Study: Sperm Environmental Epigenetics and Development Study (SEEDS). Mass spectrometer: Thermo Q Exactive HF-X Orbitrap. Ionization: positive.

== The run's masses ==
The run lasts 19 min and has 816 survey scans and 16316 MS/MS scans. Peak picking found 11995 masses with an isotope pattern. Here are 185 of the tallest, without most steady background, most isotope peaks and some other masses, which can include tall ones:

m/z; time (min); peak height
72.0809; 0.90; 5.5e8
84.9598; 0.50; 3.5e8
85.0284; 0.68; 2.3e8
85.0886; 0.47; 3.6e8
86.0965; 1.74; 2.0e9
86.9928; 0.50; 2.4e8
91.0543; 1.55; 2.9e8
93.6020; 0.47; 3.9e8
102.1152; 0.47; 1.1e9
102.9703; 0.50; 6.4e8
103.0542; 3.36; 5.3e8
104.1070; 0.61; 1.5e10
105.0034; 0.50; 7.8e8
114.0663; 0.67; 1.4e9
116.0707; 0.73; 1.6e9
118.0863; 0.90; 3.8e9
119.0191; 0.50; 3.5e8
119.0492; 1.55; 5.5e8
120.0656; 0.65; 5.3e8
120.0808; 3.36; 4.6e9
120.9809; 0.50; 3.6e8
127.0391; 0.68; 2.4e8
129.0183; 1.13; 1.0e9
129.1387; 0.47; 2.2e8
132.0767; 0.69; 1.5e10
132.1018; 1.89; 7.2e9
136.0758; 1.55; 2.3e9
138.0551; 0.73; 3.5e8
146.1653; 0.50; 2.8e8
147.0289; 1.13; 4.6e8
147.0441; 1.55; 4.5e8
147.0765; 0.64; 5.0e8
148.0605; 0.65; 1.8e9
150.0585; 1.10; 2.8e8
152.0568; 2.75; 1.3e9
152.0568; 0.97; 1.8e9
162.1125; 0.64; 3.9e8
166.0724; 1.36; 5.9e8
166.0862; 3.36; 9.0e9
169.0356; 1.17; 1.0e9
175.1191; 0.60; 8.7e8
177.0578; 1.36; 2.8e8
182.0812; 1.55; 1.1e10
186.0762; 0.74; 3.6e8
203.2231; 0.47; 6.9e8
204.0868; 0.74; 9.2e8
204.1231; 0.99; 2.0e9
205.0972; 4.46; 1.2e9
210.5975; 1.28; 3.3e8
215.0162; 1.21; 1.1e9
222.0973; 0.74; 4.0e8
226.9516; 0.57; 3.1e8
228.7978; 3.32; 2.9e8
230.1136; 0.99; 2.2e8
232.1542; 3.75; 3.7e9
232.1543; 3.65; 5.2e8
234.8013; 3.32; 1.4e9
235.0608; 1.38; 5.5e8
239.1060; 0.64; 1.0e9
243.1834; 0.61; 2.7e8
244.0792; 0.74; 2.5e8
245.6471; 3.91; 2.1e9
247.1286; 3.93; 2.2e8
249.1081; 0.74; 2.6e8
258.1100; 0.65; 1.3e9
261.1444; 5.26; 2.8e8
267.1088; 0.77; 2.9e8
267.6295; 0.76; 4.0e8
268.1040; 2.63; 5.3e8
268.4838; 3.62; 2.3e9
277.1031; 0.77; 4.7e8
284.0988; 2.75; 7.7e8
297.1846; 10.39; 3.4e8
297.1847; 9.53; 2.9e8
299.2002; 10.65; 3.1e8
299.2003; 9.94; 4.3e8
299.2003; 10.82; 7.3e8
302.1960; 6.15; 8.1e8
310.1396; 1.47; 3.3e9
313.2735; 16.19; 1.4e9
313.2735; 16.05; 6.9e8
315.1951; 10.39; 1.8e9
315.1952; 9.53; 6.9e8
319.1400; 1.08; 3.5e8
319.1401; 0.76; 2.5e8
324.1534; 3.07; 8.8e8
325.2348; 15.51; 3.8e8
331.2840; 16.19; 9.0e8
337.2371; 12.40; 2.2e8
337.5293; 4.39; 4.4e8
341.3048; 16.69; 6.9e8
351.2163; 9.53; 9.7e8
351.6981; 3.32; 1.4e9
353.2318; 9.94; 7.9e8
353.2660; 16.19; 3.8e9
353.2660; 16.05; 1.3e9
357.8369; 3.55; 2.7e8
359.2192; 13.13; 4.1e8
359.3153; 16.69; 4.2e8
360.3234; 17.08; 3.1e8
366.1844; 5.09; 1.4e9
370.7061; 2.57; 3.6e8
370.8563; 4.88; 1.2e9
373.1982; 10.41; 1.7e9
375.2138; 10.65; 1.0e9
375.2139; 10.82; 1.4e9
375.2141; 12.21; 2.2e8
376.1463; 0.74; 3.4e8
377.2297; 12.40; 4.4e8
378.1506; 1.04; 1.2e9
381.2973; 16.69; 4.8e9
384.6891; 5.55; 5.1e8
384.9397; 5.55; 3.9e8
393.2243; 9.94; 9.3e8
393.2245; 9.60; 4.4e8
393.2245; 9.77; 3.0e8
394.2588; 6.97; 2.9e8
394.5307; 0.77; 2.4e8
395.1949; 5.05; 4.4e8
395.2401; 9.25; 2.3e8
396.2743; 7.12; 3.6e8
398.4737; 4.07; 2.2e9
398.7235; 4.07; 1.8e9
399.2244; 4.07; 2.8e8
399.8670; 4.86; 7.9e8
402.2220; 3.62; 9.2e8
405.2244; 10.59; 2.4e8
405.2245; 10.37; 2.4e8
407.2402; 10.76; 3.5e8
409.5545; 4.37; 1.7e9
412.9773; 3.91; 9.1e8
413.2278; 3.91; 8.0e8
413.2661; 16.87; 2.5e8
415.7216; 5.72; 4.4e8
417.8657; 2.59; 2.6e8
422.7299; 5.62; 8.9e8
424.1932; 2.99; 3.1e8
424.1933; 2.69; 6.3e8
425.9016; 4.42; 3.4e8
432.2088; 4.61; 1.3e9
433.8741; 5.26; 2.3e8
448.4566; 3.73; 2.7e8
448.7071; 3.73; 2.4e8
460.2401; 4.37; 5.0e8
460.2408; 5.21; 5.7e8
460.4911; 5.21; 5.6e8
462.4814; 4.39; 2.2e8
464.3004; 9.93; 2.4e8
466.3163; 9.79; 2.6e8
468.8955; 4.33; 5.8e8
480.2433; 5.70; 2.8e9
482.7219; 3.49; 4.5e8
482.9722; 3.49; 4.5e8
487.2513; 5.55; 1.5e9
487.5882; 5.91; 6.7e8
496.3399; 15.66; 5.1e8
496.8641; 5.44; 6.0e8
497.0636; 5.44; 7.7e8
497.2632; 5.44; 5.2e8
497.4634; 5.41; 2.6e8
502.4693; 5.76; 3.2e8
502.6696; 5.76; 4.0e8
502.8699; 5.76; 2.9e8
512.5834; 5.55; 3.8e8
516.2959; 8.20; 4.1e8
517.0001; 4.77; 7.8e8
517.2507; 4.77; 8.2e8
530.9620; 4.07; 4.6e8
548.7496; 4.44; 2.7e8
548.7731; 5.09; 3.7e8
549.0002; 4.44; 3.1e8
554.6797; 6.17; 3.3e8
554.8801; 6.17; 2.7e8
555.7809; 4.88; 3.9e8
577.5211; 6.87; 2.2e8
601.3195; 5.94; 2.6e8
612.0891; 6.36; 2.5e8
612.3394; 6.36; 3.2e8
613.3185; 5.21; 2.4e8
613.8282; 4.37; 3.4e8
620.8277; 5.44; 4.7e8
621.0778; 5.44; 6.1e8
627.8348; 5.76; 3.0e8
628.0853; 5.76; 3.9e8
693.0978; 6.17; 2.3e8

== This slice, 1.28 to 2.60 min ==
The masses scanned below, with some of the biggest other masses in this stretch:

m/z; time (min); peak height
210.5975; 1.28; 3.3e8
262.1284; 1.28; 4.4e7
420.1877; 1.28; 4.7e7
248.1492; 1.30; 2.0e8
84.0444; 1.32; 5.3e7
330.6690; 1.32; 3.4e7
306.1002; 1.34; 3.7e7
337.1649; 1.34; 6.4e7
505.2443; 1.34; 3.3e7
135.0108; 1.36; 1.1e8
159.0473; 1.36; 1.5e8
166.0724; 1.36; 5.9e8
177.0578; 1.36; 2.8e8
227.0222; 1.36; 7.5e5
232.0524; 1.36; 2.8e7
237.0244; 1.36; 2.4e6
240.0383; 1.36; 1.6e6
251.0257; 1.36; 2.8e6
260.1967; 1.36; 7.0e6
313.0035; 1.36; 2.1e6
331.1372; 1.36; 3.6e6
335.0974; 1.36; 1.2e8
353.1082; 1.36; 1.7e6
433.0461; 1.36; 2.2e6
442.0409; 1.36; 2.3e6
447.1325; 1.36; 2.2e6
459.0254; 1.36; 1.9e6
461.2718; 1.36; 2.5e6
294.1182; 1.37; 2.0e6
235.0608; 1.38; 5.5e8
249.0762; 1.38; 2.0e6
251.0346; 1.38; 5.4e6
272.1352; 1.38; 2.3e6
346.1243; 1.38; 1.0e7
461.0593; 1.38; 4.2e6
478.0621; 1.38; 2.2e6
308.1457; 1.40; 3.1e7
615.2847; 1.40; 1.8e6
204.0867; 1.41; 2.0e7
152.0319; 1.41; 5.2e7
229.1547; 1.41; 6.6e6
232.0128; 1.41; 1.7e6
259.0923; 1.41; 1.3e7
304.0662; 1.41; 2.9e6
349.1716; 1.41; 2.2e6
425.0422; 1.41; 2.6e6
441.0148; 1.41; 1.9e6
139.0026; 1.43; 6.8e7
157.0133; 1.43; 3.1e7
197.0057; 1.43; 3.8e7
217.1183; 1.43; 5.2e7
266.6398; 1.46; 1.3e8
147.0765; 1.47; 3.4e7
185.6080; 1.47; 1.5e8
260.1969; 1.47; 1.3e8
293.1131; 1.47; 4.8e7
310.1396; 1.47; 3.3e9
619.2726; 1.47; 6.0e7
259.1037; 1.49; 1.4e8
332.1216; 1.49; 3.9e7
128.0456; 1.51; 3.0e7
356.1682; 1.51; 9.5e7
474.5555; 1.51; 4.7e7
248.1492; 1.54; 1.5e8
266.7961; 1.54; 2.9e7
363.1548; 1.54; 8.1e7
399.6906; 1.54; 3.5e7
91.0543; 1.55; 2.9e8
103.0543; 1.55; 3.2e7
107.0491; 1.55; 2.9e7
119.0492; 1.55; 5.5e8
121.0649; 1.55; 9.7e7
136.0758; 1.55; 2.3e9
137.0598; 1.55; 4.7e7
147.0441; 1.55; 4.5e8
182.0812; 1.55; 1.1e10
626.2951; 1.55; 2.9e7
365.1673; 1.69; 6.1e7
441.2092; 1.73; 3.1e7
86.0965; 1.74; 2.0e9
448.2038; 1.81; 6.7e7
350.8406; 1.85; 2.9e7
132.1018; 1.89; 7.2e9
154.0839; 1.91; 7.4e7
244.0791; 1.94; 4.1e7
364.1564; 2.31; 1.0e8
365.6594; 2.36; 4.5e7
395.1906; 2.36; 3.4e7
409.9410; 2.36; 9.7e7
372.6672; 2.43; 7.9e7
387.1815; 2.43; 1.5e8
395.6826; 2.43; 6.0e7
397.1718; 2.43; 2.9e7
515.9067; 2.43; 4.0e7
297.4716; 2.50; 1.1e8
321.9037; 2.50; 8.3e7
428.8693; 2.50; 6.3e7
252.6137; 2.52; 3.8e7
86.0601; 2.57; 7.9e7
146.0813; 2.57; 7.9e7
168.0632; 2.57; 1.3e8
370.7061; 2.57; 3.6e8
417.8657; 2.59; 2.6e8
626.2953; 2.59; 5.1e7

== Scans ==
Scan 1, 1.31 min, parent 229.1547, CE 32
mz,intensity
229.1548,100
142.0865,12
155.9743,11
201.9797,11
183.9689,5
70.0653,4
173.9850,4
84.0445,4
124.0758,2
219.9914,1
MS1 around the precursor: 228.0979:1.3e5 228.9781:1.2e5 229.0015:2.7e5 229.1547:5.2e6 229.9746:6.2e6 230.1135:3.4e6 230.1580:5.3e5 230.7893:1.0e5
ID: Tentative composition C11H21N2O3+.

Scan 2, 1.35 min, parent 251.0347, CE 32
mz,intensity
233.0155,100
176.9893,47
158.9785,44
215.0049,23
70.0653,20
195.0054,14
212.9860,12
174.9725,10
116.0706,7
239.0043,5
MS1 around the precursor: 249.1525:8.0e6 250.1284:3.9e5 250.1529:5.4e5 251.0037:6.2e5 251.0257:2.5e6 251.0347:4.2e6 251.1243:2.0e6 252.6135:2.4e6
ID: Fragments with one fitting formula: 116.0706 C5H10NO2+, 70.0653 C4H8N+. The spectrum may be mixed.

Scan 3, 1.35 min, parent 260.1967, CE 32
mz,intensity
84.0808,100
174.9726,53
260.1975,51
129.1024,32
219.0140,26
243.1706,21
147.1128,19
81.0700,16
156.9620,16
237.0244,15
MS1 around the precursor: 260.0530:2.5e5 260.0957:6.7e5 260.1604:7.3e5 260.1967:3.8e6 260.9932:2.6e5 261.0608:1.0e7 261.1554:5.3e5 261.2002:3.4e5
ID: Ion C12H26N3O3+, likely [M+H]+ of C12H25N3O3; structure open. Confidence 0.90. Class: Carboxylic acids and derivatives.
Peak assignments:
  260.1975 C12H26N3O3+ (precursor)
  243.1706 C12H23N2O3+ loss of NH3
  147.1128 C6H15N2O2+
  129.1024 C6H13N2O+
  84.0808 C5H10N+
  81.0700 C6H9+

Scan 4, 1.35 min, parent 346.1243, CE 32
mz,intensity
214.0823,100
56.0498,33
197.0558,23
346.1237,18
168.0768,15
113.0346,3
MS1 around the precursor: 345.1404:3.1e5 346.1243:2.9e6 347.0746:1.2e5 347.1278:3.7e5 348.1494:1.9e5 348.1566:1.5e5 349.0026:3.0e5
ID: [M+H]+ of C13H19N3O8; best candidate, uncertain: 3-(3-amino-3-carboxypropyl)uridine, NC(CCn1c(=O)ccn(C2OC(CO)C(O)C2O)c1=O)C(=O)O. Confidence 0.66.
Candidates for C13H19N3O8 [M+H]+, with the chance of each:
  66% 3-(3-amino-3-carboxypropyl)uridine, NC(CCn1c(=O)ccn(C2OC(CO)C(O)C2O)c1=O)C(=O)O
  34% not listed
Peak assignments:
  346.1237 C13H20N3O8+ (precursor)
  214.0823 C8H12N3O4+
  197.0558 C8H9N2O4+
  168.0768 C7H10N3O2+
  56.0498 C3H6N+

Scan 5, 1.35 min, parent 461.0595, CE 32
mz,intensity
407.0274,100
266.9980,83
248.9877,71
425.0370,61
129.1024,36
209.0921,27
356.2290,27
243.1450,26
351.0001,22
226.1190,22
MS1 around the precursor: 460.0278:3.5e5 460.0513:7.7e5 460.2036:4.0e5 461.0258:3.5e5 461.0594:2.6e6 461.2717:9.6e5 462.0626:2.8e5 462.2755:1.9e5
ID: Mass differences fit 3 H2O to 407.0274. Fragments with one fitting formula: 129.1024 C6H13N2O+. Formula candidates: C10H19N6O11P2+, score 0.19.

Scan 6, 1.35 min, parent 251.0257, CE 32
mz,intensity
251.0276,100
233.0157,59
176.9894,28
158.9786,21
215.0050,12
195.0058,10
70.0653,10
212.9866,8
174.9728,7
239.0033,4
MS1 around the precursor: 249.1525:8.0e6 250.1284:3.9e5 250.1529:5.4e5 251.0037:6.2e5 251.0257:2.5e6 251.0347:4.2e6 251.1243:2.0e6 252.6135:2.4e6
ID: Mass differences fit H2O to 233.0157. The spectrum may be mixed.

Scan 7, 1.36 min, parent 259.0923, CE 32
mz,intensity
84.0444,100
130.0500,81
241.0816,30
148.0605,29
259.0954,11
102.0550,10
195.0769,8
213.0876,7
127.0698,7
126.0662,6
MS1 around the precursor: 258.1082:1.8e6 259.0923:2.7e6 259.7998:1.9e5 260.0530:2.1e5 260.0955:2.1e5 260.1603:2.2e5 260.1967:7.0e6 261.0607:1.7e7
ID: Composition C10H15N2O6+; not identified further. Confidence 1.00. Class: Carboxylic acids and derivatives.
Peak assignments:
  259.0954 C10H15N2O6+ (precursor)
  241.0816 C10H13N2O5+ loss of H2O
  213.0876 C9H13N2O4+ loss of CH2O2
  195.0769 C9H11N2O3+ loss of CH2O2 + H2O
  148.0605 C5H10NO4+
  130.0500 C5H8NO3+
  102.0550 C4H8NO2+
  84.0444 C4H6NO+

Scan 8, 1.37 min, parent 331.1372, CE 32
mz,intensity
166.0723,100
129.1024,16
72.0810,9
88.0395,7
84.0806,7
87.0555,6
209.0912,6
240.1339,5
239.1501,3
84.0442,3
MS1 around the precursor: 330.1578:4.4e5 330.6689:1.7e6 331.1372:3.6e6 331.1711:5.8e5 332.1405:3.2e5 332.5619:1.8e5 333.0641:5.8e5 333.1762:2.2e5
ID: Ion C12H15N10O2+, likely [2M+H]+ of C6H7N5O; structure open. Another ion of the same compound would help confirm this. Confidence 0.80.
Peak assignments:
  166.0723 C6H8N5O+
  88.0395 C3H6NO2+
  87.0555 C3H7N2O+
  84.0806 C5H10N+
  72.0810 C4H10N+

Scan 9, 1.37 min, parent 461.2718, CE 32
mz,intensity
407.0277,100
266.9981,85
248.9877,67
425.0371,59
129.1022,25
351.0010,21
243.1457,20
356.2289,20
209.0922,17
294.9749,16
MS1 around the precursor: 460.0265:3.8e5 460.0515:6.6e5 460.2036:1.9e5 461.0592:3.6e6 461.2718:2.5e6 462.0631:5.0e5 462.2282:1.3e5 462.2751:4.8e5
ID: Fragments with one fitting formula: 129.1022 C6H13N2O+. The spectrum may be mixed.

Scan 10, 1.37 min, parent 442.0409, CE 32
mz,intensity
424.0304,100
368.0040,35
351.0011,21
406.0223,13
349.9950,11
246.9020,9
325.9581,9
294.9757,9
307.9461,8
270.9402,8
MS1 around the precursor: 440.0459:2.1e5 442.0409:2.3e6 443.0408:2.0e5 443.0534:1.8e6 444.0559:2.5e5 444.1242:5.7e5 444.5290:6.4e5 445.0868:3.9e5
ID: Reads as iron adduct ion (FeC10H25NO12Cl+). Confidence 0.73.

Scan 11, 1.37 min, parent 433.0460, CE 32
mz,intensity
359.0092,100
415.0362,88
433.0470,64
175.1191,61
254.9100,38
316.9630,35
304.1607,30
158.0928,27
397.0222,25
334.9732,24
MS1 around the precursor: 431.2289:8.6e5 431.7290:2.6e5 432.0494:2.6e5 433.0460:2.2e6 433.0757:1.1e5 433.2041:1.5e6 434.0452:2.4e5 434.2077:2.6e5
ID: Mass differences fit H2O to 415.0362. Fragments with one fitting formula: 158.0928 C6H12N3O2+.

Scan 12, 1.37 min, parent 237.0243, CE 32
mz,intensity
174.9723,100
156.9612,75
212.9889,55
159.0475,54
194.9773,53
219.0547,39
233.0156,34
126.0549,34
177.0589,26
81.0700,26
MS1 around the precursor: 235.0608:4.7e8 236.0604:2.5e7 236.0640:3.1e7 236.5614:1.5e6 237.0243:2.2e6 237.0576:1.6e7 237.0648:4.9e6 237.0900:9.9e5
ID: Mass differences fit C3H6 to 194.9773. The spectrum may be mixed.

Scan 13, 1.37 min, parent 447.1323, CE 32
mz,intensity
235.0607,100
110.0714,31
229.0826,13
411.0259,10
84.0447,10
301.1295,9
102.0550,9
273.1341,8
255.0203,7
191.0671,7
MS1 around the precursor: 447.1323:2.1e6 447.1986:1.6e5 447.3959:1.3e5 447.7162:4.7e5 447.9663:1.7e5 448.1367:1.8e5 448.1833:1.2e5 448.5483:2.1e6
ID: Fragments with one fitting formula: 110.0714 C5H8N3+, 102.0550 C4H8NO2+, 84.0447 C4H6NO+.

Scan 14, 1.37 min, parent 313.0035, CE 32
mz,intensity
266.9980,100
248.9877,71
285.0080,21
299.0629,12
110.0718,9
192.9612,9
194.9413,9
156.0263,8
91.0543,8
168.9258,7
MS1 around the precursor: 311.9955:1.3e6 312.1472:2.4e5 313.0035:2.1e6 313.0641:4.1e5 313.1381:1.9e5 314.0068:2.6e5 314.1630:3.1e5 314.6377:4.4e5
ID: Reads as siloxane background ion. Confidence 0.95.

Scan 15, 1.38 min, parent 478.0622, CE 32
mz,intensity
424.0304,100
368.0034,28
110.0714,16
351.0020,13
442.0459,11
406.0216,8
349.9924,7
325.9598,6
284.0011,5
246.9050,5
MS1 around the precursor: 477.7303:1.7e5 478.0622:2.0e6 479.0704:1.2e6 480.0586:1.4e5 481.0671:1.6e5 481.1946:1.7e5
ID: Mass differences fit 3 H2O to 424.0304. Formula candidates: C12H22N3O13P2+, score 0.77. The first would be C12H21N3O13P2 as [M+H]+. Assuming C12H22N3O13P2+: peaks explained: 424.0304 C12H16N3O10P2+, 406.0216 C12H14N3O9P2+, 368.0034 C9H12N3O9P2+, 246.9050 C2HO10P2+, 110.0714 C5H8N3+.

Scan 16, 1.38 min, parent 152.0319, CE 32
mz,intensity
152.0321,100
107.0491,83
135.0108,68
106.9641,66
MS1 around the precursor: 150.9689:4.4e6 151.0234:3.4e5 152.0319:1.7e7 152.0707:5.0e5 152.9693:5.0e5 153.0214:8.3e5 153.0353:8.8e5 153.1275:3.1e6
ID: Reads as inorganic or metal-containing ion. This scan alone may not settle the call. Confidence 0.78.

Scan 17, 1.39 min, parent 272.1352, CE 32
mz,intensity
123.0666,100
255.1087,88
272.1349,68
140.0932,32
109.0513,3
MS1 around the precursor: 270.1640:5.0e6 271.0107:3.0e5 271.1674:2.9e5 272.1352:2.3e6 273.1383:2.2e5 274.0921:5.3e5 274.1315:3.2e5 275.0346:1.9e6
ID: Composition C10H18N5O4+; not identified further. Confidence 1.00. Class: Purine nucleosides.
Peak assignments:
  272.1349 C10H18N5O4+ (precursor)
  255.1087 C10H15N4O4+ loss of NH3
  140.0932 C5H10N5+
  123.0666 C5H7N4+

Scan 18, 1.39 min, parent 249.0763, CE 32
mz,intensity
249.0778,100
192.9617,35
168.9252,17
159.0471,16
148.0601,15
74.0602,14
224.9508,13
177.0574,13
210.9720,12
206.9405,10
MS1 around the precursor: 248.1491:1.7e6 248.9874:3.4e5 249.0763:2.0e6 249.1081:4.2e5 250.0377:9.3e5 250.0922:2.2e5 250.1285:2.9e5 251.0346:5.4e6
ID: Fragments with one fitting formula: 74.0602 C3H8NO+.

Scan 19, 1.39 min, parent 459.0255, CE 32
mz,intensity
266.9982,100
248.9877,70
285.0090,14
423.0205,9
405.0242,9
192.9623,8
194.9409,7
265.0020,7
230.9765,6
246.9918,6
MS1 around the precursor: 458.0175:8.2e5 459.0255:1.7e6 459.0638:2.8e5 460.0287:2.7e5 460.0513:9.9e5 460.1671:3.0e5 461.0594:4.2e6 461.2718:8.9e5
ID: Reads as siloxane background ion. Confidence 0.95.

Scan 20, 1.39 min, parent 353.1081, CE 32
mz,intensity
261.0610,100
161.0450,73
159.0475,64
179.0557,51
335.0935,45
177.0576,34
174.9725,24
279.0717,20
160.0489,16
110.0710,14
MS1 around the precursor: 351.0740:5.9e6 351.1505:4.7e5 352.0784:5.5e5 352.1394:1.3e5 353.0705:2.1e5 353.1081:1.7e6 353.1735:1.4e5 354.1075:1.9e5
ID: Fragments with one fitting formula: 161.0450 C6H9O5+, 110.0710 C5H8N3+.

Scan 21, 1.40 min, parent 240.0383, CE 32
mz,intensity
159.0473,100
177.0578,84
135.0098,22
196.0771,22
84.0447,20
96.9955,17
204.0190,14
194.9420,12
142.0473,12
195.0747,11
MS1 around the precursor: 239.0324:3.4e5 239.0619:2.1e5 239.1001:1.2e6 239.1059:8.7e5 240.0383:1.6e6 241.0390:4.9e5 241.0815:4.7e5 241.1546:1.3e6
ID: Fragments with one fitting formula: 84.0447 C4H6NO+.

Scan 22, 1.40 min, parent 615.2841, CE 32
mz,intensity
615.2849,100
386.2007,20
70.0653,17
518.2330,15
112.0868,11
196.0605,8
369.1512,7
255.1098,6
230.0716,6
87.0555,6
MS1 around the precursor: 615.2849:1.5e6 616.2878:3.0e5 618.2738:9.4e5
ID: Ion C23H39N10O10+, likely [M+H]+ of C23H38N10O10; structure open. Confidence 1.00. Class: Polypeptides.
Candidates for C23H38N10O10 [M+H]+, with the chance of each:
  14% NCC(=O)NC(CCCN=C(N)N)C(=O)NCC(=O)NC(CC(=O)O)C(=O)NC(CC(N)=O)C(=O)N1CCCC1C(=O)O
  13% N=C(N)NCCCC(NC(=O)C(N)CC(N)=O)C(=O)NC(CC(=O)O)C(=O)NC(CC(N)=O)C(=O)N1CCCC1C(=O)O (in silico)
  73% not listed
Peak assignments:
  615.2849 C23H39N10O10+ (precursor)
  518.2330 C18H32N9O9+ loss of C5H7NO
  386.2007 C11H28N7O8+
  230.0716 C15H8N3+
  196.0605 C9H10NO4+
  112.0868 C5H10N3+
  87.0555 C3H7N2O+
  70.0653 C4H8N+

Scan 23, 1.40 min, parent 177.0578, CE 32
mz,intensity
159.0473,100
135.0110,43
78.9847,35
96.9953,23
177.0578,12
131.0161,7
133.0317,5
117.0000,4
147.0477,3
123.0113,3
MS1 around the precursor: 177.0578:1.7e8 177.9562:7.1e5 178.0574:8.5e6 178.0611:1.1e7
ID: Tentative composition C7H13O3S+. Confidence 0.83.
Peak assignments:
  177.0578 C7H13O3S+ (precursor)
  159.0473 C7H11O2S+ loss of H2O
  135.0110 C4H7O3S+ loss of C3H6
  133.0317 C5H9O2S+ loss of C2H4O
  131.0161 C5H7O2S+ loss of C2H6O
  117.0000 C4H5O2S+ loss of C3H8O
  96.9953 CH5O3S+ loss of C6H8
  78.9847 CH3O2S+ loss of C6H10O

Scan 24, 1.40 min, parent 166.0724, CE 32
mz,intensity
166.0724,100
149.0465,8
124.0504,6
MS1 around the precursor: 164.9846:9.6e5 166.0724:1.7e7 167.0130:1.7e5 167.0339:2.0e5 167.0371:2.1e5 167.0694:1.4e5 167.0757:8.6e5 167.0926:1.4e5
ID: Appears at about the same time as scan 8, and the two masses fit one molecule, C6H7N5O, as [2M+H]+ there and [M+H]+ here. The ion is then C6H8N5O+.
Candidates for C6H7N5O [M+H]+, with the chance of each:
  36% 7-MeG, Cn1cnc2nc(N)nc(O)c21
  12% 9-Methylguanine, Cn1cnc2c(O)nc(N)nc21
  52% not listed
Peak assignments:
  166.0724 C6H8N5O+ (precursor)
  149.0465 C6H5N4O+ loss of NH3
  124.0504 C5H6N3O+ loss of CH2N2

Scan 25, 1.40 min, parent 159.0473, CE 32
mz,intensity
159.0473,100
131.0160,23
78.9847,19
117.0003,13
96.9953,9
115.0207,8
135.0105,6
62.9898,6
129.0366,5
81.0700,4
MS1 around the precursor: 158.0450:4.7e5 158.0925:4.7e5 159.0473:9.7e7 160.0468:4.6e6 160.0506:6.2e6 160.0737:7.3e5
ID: Appears at about the same time as scan 23, and together they fit one molecule, C7H12O3S, as [M+H]+ there and [M+H-H2O]+ here. So this ion is probably C7H11O2S+.
Peak assignments:
  159.0473 C7H11O2S+ (precursor)
  131.0160 C5H7O2S+ loss of C2H4
  129.0366 C6H9OS+ loss of CH2O
  117.0003 C4H5O2S+ loss of C3H6
  115.0207 C5H7OS+ loss of C2H4O
  81.0700 C6H9+ loss of CH2O2S
  78.9847 CH3O2S+ loss of C6H8
  62.9898 CH3OS+ loss of C6H8O

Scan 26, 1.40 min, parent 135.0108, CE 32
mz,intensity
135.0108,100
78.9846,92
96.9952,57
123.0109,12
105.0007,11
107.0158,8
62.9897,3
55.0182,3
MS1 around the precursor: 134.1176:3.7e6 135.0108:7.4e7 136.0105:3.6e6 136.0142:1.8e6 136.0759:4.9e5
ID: Comes out with scan 23, whose fragments include this mass, so it may be a piece broken off in the ion source. Without that clue: Tentative composition C4H7O3S+. Confidence 0.57.
Peak assignments:
  135.0108 C4H7O3S+ (precursor)
  107.0158 C3H7O2S+ loss of CO
  105.0007 C3H5O2S+ loss of CH2O
  96.9952 CH5O3S+ loss of C3H2
  78.9846 CH3O2S+ loss of C3H4O

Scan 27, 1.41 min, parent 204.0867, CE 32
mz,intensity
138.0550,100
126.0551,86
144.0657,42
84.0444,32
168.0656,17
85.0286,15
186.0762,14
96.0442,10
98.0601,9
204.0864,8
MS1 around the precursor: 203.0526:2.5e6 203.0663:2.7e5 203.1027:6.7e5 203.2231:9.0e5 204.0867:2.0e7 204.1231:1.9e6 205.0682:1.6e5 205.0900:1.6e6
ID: Composition C8H14NO5+; not identified further. Confidence 1.00. Class: Organooxygen compounds.
Peak assignments:
  204.0864 C8H14NO5+ (precursor)
  186.0762 C8H12NO4+ loss of H2O
  168.0656 C8H10NO3+ loss of 2 H2O
  144.0657 C6H10NO3+ loss of C2H4O2
  138.0550 C7H8NO2+
  126.0551 C6H8NO2+ loss of C2H6O3
  98.0601 C5H8NO+
  96.0442 C5H6NO+
  85.0286 C4H5O2+
  84.0444 C4H6NO+

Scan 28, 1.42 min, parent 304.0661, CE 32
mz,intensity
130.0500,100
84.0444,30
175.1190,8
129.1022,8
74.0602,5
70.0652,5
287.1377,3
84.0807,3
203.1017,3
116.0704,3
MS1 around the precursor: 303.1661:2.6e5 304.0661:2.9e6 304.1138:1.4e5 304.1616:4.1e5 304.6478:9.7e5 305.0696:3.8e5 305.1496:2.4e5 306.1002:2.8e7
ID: Tentative composition C11H14NO9+. Confidence 0.83.
Peak assignments:
  130.0500 C5H8NO3+
  84.0444 C4H6NO+
  74.0602 C3H8NO+
  70.0652 C4H8N+

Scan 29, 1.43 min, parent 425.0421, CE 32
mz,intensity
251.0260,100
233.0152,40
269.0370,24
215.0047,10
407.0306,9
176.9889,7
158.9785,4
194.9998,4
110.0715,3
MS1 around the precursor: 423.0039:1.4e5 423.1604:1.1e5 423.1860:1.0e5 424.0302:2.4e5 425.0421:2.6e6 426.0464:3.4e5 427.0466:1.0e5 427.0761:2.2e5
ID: Formula candidates: C11H13N4O14+, score 0.64; C21H14O8P+, score 0.36. The first would be C11H12N4O14 as [M+H]+. Assuming C11H13N4O14+: assigned ions: 407.0306 C11H11N4O13+, 269.0370 C5H9N4O9+, 251.0260 C5H7N4O8+, 233.0152 C5H5N4O7+, 215.0047 C5H3N4O6+.

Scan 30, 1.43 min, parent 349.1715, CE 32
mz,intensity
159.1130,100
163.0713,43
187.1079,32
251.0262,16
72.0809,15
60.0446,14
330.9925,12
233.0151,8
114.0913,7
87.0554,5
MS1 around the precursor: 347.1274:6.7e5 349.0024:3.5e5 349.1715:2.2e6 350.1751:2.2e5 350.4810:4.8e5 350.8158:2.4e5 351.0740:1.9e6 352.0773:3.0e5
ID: Ion C13H25N4O7+, likely [M+H]+ of C13H24N4O7; structure open. Confidence 1.00. Class: Polypeptides.
Candidates for C13H24N4O7 [M+H]+, with the chance of each:
  20% CC(C)C(NC(=O)C(N)CO)C(=O)NC(CO)C(=O)NCC(=O)O (in silico)
  80% not listed
Peak assignments:
  187.1079 C8H15N2O3+
  163.0713 C5H11N2O4+
  159.1130 C7H15N2O2+
  114.0913 C6H12NO+
  87.0554 C3H7N2O+
  72.0809 C4H10N+
  60.0446 C2H6NO+

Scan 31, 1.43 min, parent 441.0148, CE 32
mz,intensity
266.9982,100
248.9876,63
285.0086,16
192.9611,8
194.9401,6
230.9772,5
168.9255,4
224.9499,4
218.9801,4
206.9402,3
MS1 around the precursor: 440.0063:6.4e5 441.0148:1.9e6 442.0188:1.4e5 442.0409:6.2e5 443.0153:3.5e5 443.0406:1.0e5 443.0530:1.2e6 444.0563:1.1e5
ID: Reads as inorganic or metal-containing ion. Confidence 0.80.

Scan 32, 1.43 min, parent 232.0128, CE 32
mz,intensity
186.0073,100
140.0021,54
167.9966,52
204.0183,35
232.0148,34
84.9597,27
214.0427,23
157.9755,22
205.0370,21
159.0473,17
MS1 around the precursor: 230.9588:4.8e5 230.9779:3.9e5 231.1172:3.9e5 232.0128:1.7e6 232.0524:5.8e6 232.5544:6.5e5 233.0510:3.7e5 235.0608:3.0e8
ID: Reads as calcium adduct ion (CaC6H10NO6+). This scan alone may not settle the call. Confidence 0.93. The spectrum may be mixed.

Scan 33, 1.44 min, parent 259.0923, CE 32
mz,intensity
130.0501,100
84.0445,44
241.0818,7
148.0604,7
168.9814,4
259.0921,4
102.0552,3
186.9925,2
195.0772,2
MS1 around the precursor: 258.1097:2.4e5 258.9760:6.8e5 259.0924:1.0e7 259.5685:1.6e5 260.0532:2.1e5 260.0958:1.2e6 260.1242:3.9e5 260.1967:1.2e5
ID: Composition C10H15N2O6+; not identified further. Confidence 1.00. Class: Carboxylic acids and derivatives.
Peak assignments:
  259.0921 C10H15N2O6+ (precursor)
  241.0818 C10H13N2O5+ loss of H2O
  148.0604 C5H10NO4+
  130.0501 C5H8NO3+
  84.0445 C4H6NO+

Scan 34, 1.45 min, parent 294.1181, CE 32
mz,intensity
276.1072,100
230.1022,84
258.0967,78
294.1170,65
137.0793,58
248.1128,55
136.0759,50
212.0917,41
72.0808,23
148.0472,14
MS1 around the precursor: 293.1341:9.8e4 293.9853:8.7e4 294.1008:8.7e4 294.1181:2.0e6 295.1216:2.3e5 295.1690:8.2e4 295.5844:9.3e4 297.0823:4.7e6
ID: Ion C11H20NO8+, likely [M+H]+ of C11H19NO8; structure open. Confidence 0.94. Class: Carboxylic acids and derivatives.
Candidates for C11H19NO8 [M+H]+, with the chance of each:
  22% CC(C)C(NC(=O)C1OC(O)C(O)C(O)C1O)C(=O)O (in silico)
  78% not listed
Peak assignments:
  294.1170 C11H20NO8+ (precursor)
  276.1072 C11H18NO7+ loss of H2O
  258.0967 C11H16NO6+ loss of 2 H2O
  248.1128 C10H18NO6+ loss of CH2O2
  230.1022 C10H16NO5+ loss of CH2O2 + H2O
  212.0917 C10H14NO4+
  136.0759 C8H10NO+
  72.0808 C4H10N+

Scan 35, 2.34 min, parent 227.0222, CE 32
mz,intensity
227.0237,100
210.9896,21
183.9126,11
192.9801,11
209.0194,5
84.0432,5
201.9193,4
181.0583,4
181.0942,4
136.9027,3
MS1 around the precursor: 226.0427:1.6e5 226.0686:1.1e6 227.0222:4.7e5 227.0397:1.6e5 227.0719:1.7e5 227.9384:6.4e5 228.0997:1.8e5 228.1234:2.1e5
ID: Reads as metal adduct ion. Confidence 0.53. The spectrum may be mixed.

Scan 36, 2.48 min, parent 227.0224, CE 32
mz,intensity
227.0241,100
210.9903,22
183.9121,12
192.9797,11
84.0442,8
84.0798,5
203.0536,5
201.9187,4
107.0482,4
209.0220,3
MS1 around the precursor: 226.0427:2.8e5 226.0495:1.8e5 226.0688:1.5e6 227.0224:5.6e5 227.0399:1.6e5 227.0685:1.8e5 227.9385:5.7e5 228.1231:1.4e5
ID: Reads as metal adduct ion. Confidence 0.53. The spectrum may be mixed.

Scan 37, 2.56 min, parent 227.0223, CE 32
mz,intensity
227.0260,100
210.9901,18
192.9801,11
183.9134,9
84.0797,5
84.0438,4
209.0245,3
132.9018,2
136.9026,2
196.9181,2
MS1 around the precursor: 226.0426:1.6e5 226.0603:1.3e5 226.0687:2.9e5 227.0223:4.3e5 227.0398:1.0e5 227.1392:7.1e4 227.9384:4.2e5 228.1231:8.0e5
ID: Reads as inorganic or metal-containing ion. Confidence 0.80.

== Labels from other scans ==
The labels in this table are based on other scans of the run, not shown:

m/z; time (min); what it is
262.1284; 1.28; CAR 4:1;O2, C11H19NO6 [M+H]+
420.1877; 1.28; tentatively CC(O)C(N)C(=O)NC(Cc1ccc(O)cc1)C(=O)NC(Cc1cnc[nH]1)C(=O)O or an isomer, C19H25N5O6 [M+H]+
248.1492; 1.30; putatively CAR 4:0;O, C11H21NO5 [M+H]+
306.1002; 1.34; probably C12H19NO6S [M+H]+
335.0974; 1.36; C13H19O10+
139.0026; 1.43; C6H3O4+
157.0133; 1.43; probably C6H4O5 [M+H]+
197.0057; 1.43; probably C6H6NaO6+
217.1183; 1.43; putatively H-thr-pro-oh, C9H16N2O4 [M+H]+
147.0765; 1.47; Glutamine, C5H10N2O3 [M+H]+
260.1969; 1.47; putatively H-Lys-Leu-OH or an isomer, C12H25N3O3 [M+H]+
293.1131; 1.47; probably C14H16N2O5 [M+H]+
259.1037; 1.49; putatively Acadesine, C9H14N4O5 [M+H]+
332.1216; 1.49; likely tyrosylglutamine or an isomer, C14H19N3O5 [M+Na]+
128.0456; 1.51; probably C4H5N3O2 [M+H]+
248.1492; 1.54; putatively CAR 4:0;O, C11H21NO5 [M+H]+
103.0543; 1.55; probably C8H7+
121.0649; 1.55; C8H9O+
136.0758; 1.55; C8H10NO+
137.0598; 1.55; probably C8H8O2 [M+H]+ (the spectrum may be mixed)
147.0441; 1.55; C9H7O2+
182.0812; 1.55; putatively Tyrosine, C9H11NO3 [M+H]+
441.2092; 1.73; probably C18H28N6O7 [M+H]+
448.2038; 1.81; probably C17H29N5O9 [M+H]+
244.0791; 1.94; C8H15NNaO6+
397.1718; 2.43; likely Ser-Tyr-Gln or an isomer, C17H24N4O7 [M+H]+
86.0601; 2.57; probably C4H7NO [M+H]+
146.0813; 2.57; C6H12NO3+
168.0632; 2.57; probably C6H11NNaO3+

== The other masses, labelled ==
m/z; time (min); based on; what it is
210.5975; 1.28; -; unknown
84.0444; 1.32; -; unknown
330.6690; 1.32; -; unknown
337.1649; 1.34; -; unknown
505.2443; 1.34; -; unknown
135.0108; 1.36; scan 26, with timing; C4H7O3S+, probably an in-source fragment of the molecule that gives 177.0578 (tentatively C7H12O3S)
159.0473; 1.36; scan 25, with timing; probably [M+H-H2O]+ of the molecule that gives 177.0578 (tentatively C7H12O3S)
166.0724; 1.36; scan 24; probably C6H7N5O [M+H]+
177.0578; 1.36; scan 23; tentatively C7H13O3S+, which with 159.0473, 353.1082 and 135.0108 fits [M+H]+ of C7H12O3S
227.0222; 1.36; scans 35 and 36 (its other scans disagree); probably a metal adduct ion
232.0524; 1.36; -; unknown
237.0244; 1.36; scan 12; unknown
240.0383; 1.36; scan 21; unknown
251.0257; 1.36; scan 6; unknown
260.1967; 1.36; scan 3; probably C12H25N3O3 [M+H]+
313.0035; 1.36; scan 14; probably a siloxane background ion
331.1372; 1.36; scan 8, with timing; probably [2M+H]+ of the molecule that gives 166.0724 (C6H7N5O)
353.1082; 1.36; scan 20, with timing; probably [2M+H]+ of the molecule that gives 177.0578 (tentatively C7H12O3S)
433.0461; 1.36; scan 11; unknown
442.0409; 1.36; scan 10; probably an iron adduct ion
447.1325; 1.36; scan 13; unknown
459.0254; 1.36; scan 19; probably a siloxane background ion
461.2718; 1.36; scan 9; unknown
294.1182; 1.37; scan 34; probably C11H19NO8 [M+H]+
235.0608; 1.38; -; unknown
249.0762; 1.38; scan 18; unknown
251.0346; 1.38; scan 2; unknown
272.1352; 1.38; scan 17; C10H18N5O4+
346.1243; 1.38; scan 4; tentatively 3-(3-amino-3-carboxypropyl)uridine, C13H19N3O8 [M+H]+
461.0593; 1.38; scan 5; unknown
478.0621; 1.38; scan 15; unknown
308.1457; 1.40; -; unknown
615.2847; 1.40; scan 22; probably C23H38N10O10 [M+H]+
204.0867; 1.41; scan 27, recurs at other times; C8H14NO5+ (perhaps background, or a peak's tail)
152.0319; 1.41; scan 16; probably an inorganic or metal-containing ion
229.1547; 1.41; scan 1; tentatively C11H21N2O3+
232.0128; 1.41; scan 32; probably a calcium adduct ion
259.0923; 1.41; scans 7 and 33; C10H15N2O6+
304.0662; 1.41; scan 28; tentatively C11H14NO9+
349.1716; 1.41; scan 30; probably C13H24N4O7 [M+H]+
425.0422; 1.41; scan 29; unknown
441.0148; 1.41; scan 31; probably an inorganic or metal-containing ion
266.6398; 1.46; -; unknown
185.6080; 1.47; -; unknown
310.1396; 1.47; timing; probably [M+H]+ of the molecule that gives 332.1216 (likely tyrosylglutamine or an isomer)
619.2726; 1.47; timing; probably [2M+H]+ of the molecule that gives 332.1216 (likely tyrosylglutamine or an isomer)
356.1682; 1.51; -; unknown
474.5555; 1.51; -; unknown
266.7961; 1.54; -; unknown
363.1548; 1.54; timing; probably [2M+H]+ of the molecule that gives 182.0812 (putatively Tyrosine)
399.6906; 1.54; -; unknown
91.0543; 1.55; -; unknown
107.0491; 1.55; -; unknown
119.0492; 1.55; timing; probably [M+H-H2O]+ of the molecule that gives 137.0598 (C8H8O2)
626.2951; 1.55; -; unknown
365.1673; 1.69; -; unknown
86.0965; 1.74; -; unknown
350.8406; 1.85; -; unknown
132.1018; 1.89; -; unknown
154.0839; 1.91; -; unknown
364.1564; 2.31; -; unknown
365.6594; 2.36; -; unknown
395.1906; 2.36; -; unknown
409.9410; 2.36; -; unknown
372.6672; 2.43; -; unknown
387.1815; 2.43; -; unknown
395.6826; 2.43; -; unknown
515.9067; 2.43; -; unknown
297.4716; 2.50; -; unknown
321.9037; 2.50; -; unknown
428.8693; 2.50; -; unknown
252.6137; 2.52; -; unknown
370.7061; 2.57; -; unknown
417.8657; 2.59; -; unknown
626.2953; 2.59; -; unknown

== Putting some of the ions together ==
- At 1.36 min, 2 masses probably come from one molecule, C6H7N5O: 166.0724 [M+H]+ and 331.1372 [2M+H]+.
- At 1.36 min, 4 masses probably come from one molecule, C7H12O3S: 177.0578 [M+H]+, 159.0473 [M+H-H2O]+, 353.1082 [2M+H]+ and 135.0108 fragment.
- At 1.49 min, 3 masses probably come from one molecule, likely tyrosylglutamine or an isomer (C14H19N3O5): 332.1216 [M+Na]+, 310.1396 [M+H]+ and 619.2726 [2M+H]+.
- At 1.55 min, 2 masses probably come from one molecule, putatively Tyrosine (C9H11NO3): 182.0812 [M+H]+ and 363.1548 [2M+H]+.
- At 1.55 min, 2 masses probably come from one molecule, C8H8O2: 137.0598 [M+H]+ and 119.0492 [M+H-H2O]+.